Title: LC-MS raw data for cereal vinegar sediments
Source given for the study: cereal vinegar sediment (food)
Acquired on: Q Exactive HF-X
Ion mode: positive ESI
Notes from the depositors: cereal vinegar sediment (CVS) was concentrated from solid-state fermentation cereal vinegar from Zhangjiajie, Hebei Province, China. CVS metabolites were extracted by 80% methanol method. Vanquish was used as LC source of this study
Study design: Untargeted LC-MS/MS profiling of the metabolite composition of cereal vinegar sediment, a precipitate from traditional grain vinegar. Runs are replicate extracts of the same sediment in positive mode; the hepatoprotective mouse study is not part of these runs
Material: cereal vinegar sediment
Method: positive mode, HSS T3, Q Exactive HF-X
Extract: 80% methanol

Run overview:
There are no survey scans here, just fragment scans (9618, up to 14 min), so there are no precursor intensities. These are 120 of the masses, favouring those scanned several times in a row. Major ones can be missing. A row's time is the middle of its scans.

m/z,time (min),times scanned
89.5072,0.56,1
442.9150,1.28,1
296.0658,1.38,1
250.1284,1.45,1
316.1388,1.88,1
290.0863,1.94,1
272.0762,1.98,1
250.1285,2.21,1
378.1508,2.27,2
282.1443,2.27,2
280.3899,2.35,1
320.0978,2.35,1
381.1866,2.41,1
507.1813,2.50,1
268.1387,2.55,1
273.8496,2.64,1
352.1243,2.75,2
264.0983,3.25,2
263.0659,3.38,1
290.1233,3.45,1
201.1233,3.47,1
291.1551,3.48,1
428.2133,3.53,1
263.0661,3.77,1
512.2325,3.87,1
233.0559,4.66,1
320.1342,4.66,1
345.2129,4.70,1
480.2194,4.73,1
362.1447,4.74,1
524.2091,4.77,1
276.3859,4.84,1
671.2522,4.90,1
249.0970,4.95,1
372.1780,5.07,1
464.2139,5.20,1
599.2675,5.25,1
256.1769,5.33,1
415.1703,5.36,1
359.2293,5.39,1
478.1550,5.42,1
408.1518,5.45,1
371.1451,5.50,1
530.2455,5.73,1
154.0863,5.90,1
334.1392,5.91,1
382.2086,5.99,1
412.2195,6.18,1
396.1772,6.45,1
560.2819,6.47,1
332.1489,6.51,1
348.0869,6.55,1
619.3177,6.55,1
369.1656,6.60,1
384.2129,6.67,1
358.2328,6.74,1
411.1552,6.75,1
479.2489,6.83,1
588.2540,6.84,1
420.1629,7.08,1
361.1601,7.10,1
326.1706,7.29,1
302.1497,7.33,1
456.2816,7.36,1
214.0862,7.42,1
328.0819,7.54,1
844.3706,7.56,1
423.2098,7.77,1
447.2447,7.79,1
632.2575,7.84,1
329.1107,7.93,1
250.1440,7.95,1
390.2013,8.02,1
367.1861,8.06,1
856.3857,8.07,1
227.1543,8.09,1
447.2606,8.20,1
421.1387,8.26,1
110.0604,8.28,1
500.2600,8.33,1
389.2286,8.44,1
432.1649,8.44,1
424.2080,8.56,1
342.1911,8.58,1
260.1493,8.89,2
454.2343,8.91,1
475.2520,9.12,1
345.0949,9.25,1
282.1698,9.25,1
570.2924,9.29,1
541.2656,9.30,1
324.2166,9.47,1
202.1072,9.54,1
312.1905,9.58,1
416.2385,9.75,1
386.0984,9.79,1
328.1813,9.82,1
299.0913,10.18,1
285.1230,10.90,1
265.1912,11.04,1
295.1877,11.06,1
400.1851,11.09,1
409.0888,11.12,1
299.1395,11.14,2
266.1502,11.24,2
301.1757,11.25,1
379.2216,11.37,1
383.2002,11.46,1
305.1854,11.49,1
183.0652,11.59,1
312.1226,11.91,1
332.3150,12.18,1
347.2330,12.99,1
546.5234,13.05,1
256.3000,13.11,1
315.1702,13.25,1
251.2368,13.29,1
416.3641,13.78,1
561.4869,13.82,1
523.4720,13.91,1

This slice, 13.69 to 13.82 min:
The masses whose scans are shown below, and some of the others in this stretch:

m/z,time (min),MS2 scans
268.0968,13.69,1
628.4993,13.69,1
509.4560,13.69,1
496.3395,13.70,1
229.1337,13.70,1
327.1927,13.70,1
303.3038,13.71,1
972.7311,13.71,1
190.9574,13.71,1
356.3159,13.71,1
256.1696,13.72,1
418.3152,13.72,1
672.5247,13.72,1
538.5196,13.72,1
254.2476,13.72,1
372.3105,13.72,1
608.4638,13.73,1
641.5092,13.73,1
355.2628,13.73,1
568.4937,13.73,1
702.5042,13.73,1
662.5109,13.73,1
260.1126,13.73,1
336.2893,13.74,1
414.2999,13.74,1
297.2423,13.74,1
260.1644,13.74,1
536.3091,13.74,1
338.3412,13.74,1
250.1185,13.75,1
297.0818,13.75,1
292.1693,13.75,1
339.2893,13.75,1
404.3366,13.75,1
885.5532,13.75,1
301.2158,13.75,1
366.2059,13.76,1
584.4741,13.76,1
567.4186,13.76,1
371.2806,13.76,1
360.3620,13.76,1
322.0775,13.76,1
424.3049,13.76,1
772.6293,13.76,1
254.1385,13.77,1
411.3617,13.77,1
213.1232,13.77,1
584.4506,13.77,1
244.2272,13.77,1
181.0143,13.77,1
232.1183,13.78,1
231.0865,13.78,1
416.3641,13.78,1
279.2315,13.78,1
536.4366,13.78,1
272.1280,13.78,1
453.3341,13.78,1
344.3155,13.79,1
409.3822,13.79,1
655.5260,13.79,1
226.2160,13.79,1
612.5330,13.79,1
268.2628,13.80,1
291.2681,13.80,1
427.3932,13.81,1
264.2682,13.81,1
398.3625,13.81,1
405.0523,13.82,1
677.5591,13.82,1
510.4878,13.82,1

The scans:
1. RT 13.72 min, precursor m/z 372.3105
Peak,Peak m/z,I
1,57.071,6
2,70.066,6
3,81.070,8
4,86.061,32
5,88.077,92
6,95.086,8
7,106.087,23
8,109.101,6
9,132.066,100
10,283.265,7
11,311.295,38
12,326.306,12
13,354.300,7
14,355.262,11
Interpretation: Ion formula C21H42NO4+; adduct and structure open. Estimated probability 0.95.
Peak assignments: 57.071 C4H9+; 70.066 C4H8N+; 81.070 C6H9+; 86.061 C4H8NO+; 88.077 C4H10NO+; 95.086 C7H11+; 106.087 C4H12NO2+; 109.101 C8H13+; 132.066 C5H10NO3+; 283.265 C18H35O2+ (loss of C3H7NO2); 311.295 C20H39O2+ (loss of CH3NO2); 326.306 C20H40NO2+ (loss of CH2O2)

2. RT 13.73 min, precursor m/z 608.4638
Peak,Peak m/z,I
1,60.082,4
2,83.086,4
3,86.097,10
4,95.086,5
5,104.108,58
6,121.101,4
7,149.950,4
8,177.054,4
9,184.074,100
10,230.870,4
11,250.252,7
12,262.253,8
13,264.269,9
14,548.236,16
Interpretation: lysophosphatidylcholine; LPC 24:0; C32H66NO7P; [M+H]+.
Peak assignments: 60.082 C3H10N+; 83.086 C6H11+; 86.097 C5H12N+; 95.086 C7H11+; 104.108 C5H14NO+; 121.101 C9H13+; 184.074 C5H15NO4P+; 262.253 C18H32N+

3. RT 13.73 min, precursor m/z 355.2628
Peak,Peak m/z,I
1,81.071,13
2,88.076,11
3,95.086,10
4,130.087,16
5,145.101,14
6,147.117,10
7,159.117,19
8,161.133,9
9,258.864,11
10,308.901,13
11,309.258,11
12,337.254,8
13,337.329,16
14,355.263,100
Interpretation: Ion formula C24H35O2+; adduct and structure open. Estimated probability 0.99.
Peak assignments: 81.071 C6H9+; 95.086 C7H11+; 145.101 C11H13+; 147.117 C11H15+; 159.117 C12H15+ (loss of C12H20O2); 161.133 C12H17+ (loss of C12H18O2); 309.258 C23H33+ (loss of CH2O2); 337.254 C24H33O+ (loss of H2O); 355.263 C24H35O2+ precursor

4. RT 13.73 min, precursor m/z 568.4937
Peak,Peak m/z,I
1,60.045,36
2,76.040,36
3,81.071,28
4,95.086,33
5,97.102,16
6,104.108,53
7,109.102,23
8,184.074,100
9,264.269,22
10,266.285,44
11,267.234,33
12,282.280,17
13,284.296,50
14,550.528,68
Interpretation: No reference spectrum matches. Formula: undetermined. Small ions: 109.102 C8H13+, 104.108 C5H14NO+, 97.102 C7H13+, 95.086 C7H11+, 81.071 C6H9+, 76.040 C2H6NO2+, 60.045 C2H6NO+.

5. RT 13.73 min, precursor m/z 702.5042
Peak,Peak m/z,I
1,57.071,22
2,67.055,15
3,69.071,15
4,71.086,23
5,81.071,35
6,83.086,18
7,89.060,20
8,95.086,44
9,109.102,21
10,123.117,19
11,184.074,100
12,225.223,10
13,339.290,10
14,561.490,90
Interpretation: Ion formula C38H73NO8P+; adduct and structure open. Estimated probability 1.00.
Peak assignments: 57.071 C4H9+; 67.055 C5H7+; 69.071 C5H9+; 71.086 C5H11+; 81.071 C6H9+; 83.086 C6H11+; 95.086 C7H11+; 109.102 C8H13+; 123.117 C9H15+; 184.074 C5H15NO4P+; 225.223 C15H29O+; 339.290 C21H39O3+; 561.490 C36H65O4+ (loss of C2H8NO4P)

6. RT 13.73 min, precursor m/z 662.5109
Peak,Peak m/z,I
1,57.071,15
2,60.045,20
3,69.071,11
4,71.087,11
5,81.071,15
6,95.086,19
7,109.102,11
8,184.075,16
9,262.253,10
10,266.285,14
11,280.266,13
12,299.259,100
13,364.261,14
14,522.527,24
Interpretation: Likely formula C36H72NO7P ([M+H]+, ion C36H73NO7P+). Estimated probability 0.97.
Peak assignments: 57.071 C4H9+; 60.045 C2H6NO+; 69.071 C5H9+; 71.087 C5H11+; 81.071 C6H9+; 95.086 C7H11+; 109.102 C8H13+; 184.075 C5H15NO4P+; 262.253 C18H32N+; 266.285 C18H36N+; 299.259 C18H35O3+; 522.527 C34H68NO2+ (loss of C2H5O5P)

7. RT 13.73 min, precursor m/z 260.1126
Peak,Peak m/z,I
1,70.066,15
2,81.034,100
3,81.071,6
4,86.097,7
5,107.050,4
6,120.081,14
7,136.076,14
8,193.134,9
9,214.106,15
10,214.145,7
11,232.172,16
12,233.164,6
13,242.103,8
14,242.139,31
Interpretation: Best ion formula, uncertain: C11H18NO6+. Estimated probability 0.70.
Peak assignments: 70.066 C4H8N+ (loss of C7H10O6); 81.034 C5H5O+ (loss of C6H13NO5); 81.071 C6H9+ (loss of C5H9NO6); 86.097 C5H12N+ (loss of C6H6O6); 107.050 C7H7O+ (loss of C4H11NO5); 120.081 C8H10N+ (loss of C3H8O6); 136.076 C8H10NO+ (loss of C3H8O5); 242.103 C11H16NO5+ (loss of H2O)

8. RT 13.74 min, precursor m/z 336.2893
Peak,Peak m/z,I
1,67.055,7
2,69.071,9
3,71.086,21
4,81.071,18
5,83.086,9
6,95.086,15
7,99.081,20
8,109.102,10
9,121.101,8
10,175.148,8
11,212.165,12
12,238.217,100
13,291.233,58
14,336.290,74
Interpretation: Likely formula C21H37NO2 ([M+H]+, ion C21H38NO2+). Estimated probability 0.73.
Peak assignments: 67.055 C5H7+; 69.071 C5H9+; 71.086 C5H11+; 81.071 C6H9+; 83.086 C6H11+; 95.086 C7H11+; 99.081 C6H11O+; 109.102 C8H13+; 121.101 C9H13+; 212.165 C12H22NO2+ (loss of C9H16); 238.217 C15H28NO+ (loss of C6H10O); 291.233 C19H31O2+ (loss of C2H7N); 336.290 C21H38NO2+ precursor

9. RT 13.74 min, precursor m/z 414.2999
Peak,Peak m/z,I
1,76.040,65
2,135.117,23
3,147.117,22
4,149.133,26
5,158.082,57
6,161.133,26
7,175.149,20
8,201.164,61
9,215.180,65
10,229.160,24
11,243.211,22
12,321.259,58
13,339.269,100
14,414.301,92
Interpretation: C26H43NO5, seen as [M+H-2H2O]+. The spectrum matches Glycoursodeoxycholic acid, CC(CCC(=O)NCC(=O)O)C1CCC2C3C(O)CC4CC(O)CCC4(C)C3CCC12C (MSI level 2). Ambiguous: glycodeoxycholic acid (CC(CCC(=O)NCC(=O)O)C1CCC2C3CCC4CC(O)CCC4(C)C3CC(O)C12C) fits too.
Peak assignments: 76.040 C2H6NO2+; 135.117 C10H15+; 147.117 C11H15+; 149.133 C11H17+; 158.082 C7H12NO3+; 161.133 C12H17+; 175.149 C13H19+; 201.164 C15H21+; 215.180 C16H23+ (loss of C10H17NO3); 229.160 C16H21O+ (loss of C10H19NO2); 243.211 C18H27+ (loss of C8H13NO3); 321.259 C24H33+ (loss of C2H7NO3); 339.269 C24H35O+ (loss of C2H5NO2); 414.301 C26H40NO3+ precursor

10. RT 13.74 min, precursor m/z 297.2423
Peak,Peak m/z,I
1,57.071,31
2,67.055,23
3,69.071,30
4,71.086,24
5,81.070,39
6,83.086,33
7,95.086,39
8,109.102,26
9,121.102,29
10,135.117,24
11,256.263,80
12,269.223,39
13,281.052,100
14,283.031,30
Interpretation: Ion formula C18H33O3+; adduct and structure open. Estimated probability 1.00.
Peak assignments: 57.071 C4H9+; 67.055 C5H7+; 69.071 C5H9+; 71.086 C5H11+; 81.070 C6H9+; 83.086 C6H11+; 95.086 C7H11+; 109.102 C8H13+ (loss of C10H20O3); 121.102 C9H13+ (loss of C9H20O3); 135.117 C10H15+ (loss of C8H18O3)

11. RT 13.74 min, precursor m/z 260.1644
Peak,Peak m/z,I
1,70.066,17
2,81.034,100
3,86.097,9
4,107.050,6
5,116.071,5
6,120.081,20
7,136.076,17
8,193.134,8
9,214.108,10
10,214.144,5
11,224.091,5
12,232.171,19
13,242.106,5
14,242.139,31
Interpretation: Ion formula C16H22NO2+; adduct and structure open. Estimated probability 0.99.
Structure candidates for C16H21NO2 [M+H]+, most likely first: N-(furan-2-ylmethyl)adamantane-1-carboxamide, O=C(NCc1ccco1)C12CC3CC(CC(C3)C1)C2: 0.17; C=C1C2(C(=O)NCc3ccco3)CCC(C2)C1(C)C: 0.04; other: 0.79
Peak assignments: 70.066 C4H8N+ (loss of C12H14O2); 81.034 C5H5O+ (loss of C11H17NO); 86.097 C5H12N+ (loss of C11H10O2); 107.050 C7H7O+ (loss of C9H15NO); 116.071 C5H10NO2+ (loss of C11H12); 120.081 C8H10N+ (loss of C8H12O2); 136.076 C8H10NO+ (loss of C8H12O); 232.171 C15H22NO+ (loss of CO)

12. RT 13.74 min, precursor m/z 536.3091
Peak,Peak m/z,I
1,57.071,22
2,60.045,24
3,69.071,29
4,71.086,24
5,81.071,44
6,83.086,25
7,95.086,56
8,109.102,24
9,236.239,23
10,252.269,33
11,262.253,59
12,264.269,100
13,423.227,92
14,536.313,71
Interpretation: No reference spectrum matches. Formula: undetermined. Small ions: 109.102 C8H13+, 95.086 C7H11+, 83.086 C6H11+, 81.071 C6H9+, 71.086 C5H11+, 69.071 C5H9+, 60.045 C2H6NO+.

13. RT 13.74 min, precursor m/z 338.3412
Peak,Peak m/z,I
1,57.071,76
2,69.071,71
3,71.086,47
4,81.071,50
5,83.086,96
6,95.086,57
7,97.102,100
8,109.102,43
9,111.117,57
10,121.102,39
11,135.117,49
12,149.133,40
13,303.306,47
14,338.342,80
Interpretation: Ion formula C22H44NO+; adduct and structure open. Estimated probability 1.00.
Peak assignments: 57.071 C4H9+; 69.071 C5H9+; 71.086 C5H11+; 81.071 C6H9+; 83.086 C6H11+; 95.086 C7H11+; 97.102 C7H13+; 109.102 C8H13+; 111.117 C8H15+; 121.102 C9H13+; 135.117 C10H15+; 149.133 C11H17+; 303.306 C22H39+ (loss of H2O + NH3); 338.342 C22H44NO+ precursor

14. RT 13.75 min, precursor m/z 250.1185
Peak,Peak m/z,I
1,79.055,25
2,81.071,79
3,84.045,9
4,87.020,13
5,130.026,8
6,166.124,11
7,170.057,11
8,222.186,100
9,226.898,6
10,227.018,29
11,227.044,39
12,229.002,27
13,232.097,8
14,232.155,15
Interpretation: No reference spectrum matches. Formula: undetermined. Small ions: 170.057 C6H8N3O3+, 166.124 C10H16NO+, 84.045 C4H6NO+, 81.071 C6H9+, 79.055 C6H7+.

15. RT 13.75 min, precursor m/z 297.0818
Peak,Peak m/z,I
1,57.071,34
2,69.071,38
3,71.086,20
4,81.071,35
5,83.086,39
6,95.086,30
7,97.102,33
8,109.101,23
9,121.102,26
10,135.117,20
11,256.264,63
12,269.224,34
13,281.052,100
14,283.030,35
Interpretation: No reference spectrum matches. Formula: undetermined. Small ions: 95.086 C7H11+, 83.086 C6H11+, 81.071 C6H9+, 71.086 C5H11+, 69.071 C5H9+.

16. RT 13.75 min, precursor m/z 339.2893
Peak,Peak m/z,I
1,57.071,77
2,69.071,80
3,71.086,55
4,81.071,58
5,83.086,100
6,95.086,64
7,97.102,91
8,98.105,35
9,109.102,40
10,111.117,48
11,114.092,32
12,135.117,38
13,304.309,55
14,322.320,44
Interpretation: Lipid MG 18:1 (C21H40O4, [M+H-H2O]+); chains and positions are not fixed. Estimated probability 0.94.
Peak assignments: 57.071 C4H9+; 69.071 C5H9+; 71.086 C5H11+; 81.071 C6H9+; 83.086 C6H11+; 95.086 C7H11+; 97.102 C7H13+; 109.102 C8H13+; 111.117 C8H15+; 135.117 C10H15+

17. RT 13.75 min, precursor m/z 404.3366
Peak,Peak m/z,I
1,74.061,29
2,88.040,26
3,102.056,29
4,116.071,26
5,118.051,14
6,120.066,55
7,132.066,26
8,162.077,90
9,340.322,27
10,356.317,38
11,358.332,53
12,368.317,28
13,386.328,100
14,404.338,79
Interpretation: Likely formula C22H45NO5 ([M+H]+, ion C22H46NO5+). Estimated probability 1.00.
Peak assignments: 74.061 C3H8NO+; 88.040 C3H6NO2+; 102.056 C4H8NO2+; 116.071 C5H10NO2+; 118.051 C4H8NO3+; 120.066 C4H10NO3+; 132.066 C5H10NO3+; 162.077 C6H12NO4+; 340.322 C21H42NO2+ (loss of CH2O2 + H2O); 356.317 C21H42NO3+ (loss of CH4O2); 358.332 C21H44NO3+ (loss of CH2O2); 368.317 C22H42NO3+ (loss of 2 H2O); 386.328 C22H44NO4+ (loss of H2O); 404.338 C22H46NO5+ precursor

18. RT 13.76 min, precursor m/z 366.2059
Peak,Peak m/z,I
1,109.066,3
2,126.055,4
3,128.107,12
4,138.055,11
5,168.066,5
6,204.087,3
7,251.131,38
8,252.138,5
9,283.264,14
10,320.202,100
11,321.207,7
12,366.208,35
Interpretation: Likely formula C23H27NO3 ([M+H]+, ion C23H28NO3+). Estimated probability 0.85.
Peak assignments: 128.107 C7H14NO+; 138.055 C7H8NO2+; 168.066 C8H10NO3+ (loss of C15H18); 251.131 C17H17NO+•; 320.202 C22H26NO+ (loss of CH2O2); 366.208 C23H28NO3+ precursor

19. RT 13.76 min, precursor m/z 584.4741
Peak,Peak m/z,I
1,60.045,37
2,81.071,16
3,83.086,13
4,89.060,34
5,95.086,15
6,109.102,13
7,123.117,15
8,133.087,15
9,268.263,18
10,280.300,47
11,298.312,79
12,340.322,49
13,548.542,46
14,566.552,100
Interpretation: Ion formula C30H66NO9+; adduct and structure open. Estimated probability 0.98.
Peak assignments: 81.071 C6H9+; 83.086 C6H11+; 89.060 C4H9O2+; 95.086 C7H11+; 109.102 C8H13+; 123.117 C9H15+; 133.087 C6H13O3+; 280.300 C19H38N+; 298.312 C19H40NO+

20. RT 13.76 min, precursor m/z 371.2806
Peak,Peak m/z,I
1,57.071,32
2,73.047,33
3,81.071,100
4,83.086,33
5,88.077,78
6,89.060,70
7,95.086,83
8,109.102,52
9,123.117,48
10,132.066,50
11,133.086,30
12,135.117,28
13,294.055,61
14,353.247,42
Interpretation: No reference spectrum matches. Formula: undetermined. Small ions: 135.117 C10H15+, 132.066 C5H10NO3+, 123.117 C9H15+, 109.102 C8H13+, 95.086 C7H11+, 89.060 C4H9O2+, 88.077 C4H10NO+, 83.086 C6H11+, 81.071 C6H9+, 57.071 C4H9+.

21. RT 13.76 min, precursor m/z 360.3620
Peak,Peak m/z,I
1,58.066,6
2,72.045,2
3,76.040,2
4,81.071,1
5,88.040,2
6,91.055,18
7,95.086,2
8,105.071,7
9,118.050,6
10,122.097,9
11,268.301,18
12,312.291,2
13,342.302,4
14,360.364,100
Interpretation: Ion formula C25H46N+; adduct and structure open. Estimated probability 1.00.
Peak assignments: 58.066 C3H8N+; 81.071 C6H9+; 91.055 C7H7+; 95.086 C7H11+; 105.071 C8H9+; 122.097 C8H12N+; 268.301 C18H38N+ (loss of C7H8); 360.364 C25H46N+ precursor

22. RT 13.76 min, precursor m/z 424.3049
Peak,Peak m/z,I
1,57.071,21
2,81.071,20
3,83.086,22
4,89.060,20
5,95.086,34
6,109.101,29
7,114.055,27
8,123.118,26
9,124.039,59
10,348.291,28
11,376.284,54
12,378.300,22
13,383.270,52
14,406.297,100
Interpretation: Ion formula C24H42NO5+; adduct and structure open. Estimated probability 0.99.
Peak assignments: 57.071 C4H9+; 81.071 C6H9+; 83.086 C6H11+; 95.086 C7H11+; 109.101 C8H13+; 114.055 C5H8NO2+; 123.118 C9H15+; 124.039 C6H6NO2+; 348.291 C22H38NO2+ (loss of C2H4O3); 383.270 C21H37NO5+•; 406.297 C24H40NO4+ (loss of H2O)

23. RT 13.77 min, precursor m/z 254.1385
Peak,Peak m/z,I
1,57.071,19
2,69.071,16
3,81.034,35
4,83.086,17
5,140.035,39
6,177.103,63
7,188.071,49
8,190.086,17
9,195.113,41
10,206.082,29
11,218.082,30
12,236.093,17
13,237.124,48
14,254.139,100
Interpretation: Best ion formula, uncertain: C13H20NO4+. This spectrum alone may not be enough to confirm it. Estimated probability 0.68.
Peak assignments: 57.071 C4H9+ (loss of C9H11NO4); 69.071 C5H9+ (loss of C8H11NO4); 81.034 C5H5O+ (loss of C8H15NO3); 83.086 C6H11+ (loss of C7H9NO4); 140.035 C6H6NO3+ (loss of C7H14O); 188.071 C11H10NO2+; 190.086 C11H12NO2+; 206.082 C11H12NO3+; 254.139 C13H20NO4+ precursor

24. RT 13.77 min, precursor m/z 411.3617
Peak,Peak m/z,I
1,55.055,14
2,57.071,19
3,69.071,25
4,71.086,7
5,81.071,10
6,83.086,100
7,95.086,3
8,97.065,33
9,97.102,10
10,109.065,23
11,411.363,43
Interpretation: Ion formula C29H47O+; adduct and structure open. Estimated probability 1.00.
Peak assignments: 55.055 C4H7+; 57.071 C4H9+; 69.071 C5H9+; 71.086 C5H11+; 81.071 C6H9+; 83.086 C6H11+; 97.065 C6H9O+; 97.102 C7H13+; 109.065 C7H9O+; 411.363 C29H47O+ precursor

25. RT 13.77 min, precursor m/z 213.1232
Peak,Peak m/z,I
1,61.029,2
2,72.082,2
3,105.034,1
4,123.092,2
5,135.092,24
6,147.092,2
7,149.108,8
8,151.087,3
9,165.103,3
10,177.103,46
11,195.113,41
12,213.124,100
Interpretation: Likely formula C10H16N2O3 ([M+H]+, ion C10H17N2O3+). Estimated probability 0.99. Class: Diazines.
Structure candidates for C10H16N2O3 [M+H]+, most likely first: Cc1cnc(C)c(CC(O)C(O)CO)n1 (in silico): 0.08; 4-(5,6-dimethylpyrazin-2-yl)butane-1,2,3-triol, Cc1ncc(CC(O)C(O)CO)nc1C: 0.07; Cc1cnc(CC(O)C(O)CO)c(C)n1 (in silico): 0.04; other: 0.81
Peak assignments: 61.029 C2H5O2+ (loss of C8H12N2O); 135.092 C8H11N2+ (loss of C2H6O3); 149.108 C9H13N2+ (loss of CH2O2 + H2O); 151.087 C8H11N2O+ (loss of C2H6O2); 165.103 C9H13N2O+ (loss of CH4O2); 177.103 C10H13N2O+ (loss of 2 H2O); 195.113 C10H15N2O2+ (loss of H2O); 213.124 C10H17N2O3+ precursor

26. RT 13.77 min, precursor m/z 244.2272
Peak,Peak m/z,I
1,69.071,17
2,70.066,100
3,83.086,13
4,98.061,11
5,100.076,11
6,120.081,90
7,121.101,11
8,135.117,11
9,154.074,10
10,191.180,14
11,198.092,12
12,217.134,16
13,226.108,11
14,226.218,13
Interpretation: Ion formula C14H30NO2+; adduct and structure open. Estimated probability 1.00.
Peak assignments: 69.071 C5H9+ (loss of C9H21NO2); 83.086 C6H11+ (loss of C8H19NO2); 121.101 C9H13+; 191.180 C14H23+ (loss of 2 H2O + NH3); 226.218 C14H28NO+ (loss of H2O)

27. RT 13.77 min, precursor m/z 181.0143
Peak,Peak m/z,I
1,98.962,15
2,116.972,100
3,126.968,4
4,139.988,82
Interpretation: Likely inorganic or metal-containing ion. Estimated probability 0.80.

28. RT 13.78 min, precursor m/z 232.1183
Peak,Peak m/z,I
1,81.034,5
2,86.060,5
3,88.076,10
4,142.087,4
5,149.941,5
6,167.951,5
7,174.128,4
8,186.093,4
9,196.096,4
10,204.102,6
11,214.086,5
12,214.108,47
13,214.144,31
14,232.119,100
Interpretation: Ion formula C10H18NO5+; adduct and structure open. Estimated probability 0.99.
Peak assignments: 81.034 C5H5O+ (loss of C5H13NO4); 86.060 C4H8NO+ (loss of C6H10O4); 88.076 C4H10NO+ (loss of C6H8O4); 142.087 C7H12NO2+ (loss of C3H6O3); 214.108 C10H16NO4+ (loss of H2O); 232.119 C10H18NO5+ precursor

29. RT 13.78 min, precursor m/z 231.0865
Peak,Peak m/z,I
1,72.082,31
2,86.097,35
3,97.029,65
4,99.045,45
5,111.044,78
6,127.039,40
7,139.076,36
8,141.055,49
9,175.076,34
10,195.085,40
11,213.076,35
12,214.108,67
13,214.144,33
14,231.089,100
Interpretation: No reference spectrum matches. Formula: undetermined. Mass differences fit C5H8O4 to 99.045. Small ions: 127.039 C6H7O3+, 111.044 C6H7O2+, 99.045 C5H7O2+, 97.029 C5H5O2+, 72.082 C4H10N+.

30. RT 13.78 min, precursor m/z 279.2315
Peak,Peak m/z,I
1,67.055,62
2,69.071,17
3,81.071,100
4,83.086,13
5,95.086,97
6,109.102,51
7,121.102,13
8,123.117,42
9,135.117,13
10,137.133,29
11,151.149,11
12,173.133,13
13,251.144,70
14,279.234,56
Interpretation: Ion formula C18H31O2+; adduct and structure open. Estimated probability 1.00.
Peak assignments: 67.055 C5H7+; 69.071 C5H9+; 81.071 C6H9+ (loss of C12H22O2); 83.086 C6H11+ (loss of C12H20O2); 95.086 C7H11+ (loss of C11H20O2); 109.102 C8H13+ (loss of C10H18O2); 121.102 C9H13+ (loss of C9H18O2); 123.117 C9H15+ (loss of C9H16O2); 135.117 C10H15+ (loss of C8H16O2); 137.133 C10H17+ (loss of C8H14O2); 151.149 C11H19+ (loss of C7H12O2); 279.234 C18H31O2+ precursor

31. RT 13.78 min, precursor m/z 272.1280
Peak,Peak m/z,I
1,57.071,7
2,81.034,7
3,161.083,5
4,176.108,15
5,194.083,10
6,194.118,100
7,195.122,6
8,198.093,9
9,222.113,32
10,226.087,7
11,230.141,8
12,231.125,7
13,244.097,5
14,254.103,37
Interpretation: Best ion formula, uncertain: C16H18NO3+.

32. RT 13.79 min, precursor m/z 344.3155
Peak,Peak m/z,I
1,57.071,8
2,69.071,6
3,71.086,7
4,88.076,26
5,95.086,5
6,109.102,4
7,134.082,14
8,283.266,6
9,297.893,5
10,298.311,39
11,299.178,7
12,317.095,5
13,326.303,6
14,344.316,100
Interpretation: Likely formula C20H41NO3 ([M+H]+, ion C20H42NO3+). Estimated probability 0.93. Class: Carboxylic acids and derivatives.
Peak assignments: 57.071 C4H9+; 69.071 C5H9+; 71.086 C5H11+; 88.076 C4H10NO+; 95.086 C7H11+; 109.102 C8H13+; 134.082 C5H12NO3+; 283.266 C18H35O2+ (loss of C2H7NO); 298.311 C19H40NO+ (loss of CH2O2); 344.316 C20H42NO3+ precursor

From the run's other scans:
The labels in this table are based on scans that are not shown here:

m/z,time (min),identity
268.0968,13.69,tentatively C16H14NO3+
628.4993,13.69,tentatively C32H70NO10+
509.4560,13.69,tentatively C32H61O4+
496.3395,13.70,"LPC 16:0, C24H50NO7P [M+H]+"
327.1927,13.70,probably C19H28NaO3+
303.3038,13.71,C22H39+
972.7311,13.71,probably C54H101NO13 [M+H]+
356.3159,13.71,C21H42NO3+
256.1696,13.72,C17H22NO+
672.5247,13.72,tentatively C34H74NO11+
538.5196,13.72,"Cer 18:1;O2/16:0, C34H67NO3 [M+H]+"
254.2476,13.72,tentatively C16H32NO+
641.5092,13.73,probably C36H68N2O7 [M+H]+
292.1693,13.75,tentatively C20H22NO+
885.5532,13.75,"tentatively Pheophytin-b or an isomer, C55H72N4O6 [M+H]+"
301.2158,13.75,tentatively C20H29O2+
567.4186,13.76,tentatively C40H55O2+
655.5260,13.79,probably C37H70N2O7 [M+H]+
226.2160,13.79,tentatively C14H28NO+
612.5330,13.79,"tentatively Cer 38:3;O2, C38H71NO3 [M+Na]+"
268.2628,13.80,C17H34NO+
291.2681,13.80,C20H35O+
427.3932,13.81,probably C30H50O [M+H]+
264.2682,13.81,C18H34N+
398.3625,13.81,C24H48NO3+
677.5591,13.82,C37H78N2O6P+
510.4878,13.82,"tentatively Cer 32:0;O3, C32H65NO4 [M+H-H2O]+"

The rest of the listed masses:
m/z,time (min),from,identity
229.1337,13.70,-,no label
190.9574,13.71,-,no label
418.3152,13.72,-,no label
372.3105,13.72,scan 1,C21H42NO4+
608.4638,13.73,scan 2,"LPC 24:0, C32H66NO7P [M+H]+"
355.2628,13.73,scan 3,C24H35O2+
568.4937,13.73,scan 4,no label
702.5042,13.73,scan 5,C38H73NO8P+
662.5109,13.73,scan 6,probably C36H72NO7P [M+H]+
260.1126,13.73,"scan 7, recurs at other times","tentatively C11H18NO6+ (perhaps background, or a peak's tail)"
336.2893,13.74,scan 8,probably C21H37NO2 [M+H]+
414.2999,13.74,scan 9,"putatively Glycoursodeoxycholic acid or an isomer, C26H43NO5 [M+H-2H2O]+"
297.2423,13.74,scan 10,C18H33O3+
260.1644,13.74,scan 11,C16H22NO2+
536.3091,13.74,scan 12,no label
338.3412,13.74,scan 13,C22H44NO+
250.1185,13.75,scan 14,no label
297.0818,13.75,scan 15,no label
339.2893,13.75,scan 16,"MG 18:1, C21H40O4 [M+H-H2O]+"
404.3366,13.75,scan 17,probably C22H45NO5 [M+H]+
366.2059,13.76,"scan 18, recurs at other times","probably C23H27NO3 [M+H]+ (perhaps background, or a peak's tail)"
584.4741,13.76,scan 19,C30H66NO9+
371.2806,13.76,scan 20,no label
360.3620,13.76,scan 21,C25H46N+
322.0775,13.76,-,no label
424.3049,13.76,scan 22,C24H42NO5+
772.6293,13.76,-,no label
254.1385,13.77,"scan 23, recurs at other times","tentatively C13H20NO4+ (perhaps background, or a peak's tail)"
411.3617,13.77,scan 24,C29H47O+
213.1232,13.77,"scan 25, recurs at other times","probably C10H16N2O3 [M+H]+ (perhaps background, or a peak's tail)"
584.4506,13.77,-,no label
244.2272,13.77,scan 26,C14H30NO2+
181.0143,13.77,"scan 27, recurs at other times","probably an inorganic or metal-containing ion (perhaps background, or a peak's tail)"
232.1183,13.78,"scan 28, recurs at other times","C10H18NO5+ (perhaps background, or a peak's tail)"
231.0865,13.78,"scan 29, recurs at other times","no label (perhaps background, or a peak's tail)"
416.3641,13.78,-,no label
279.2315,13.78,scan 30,C18H31O2+
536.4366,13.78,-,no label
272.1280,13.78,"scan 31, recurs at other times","tentatively C16H18NO3+ (perhaps background, or a peak's tail)"
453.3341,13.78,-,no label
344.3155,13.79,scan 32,probably C20H41NO3 [M+H]+
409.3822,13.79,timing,probably [M+H-H2O]+ of the molecule that gives 427.3932 (C30H50O)
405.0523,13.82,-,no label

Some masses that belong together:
- At 13.81 min, 2 masses probably come from one molecule, C30H50O: 427.3932 [M+H]+ and 409.3822 [M+H-H2O]+.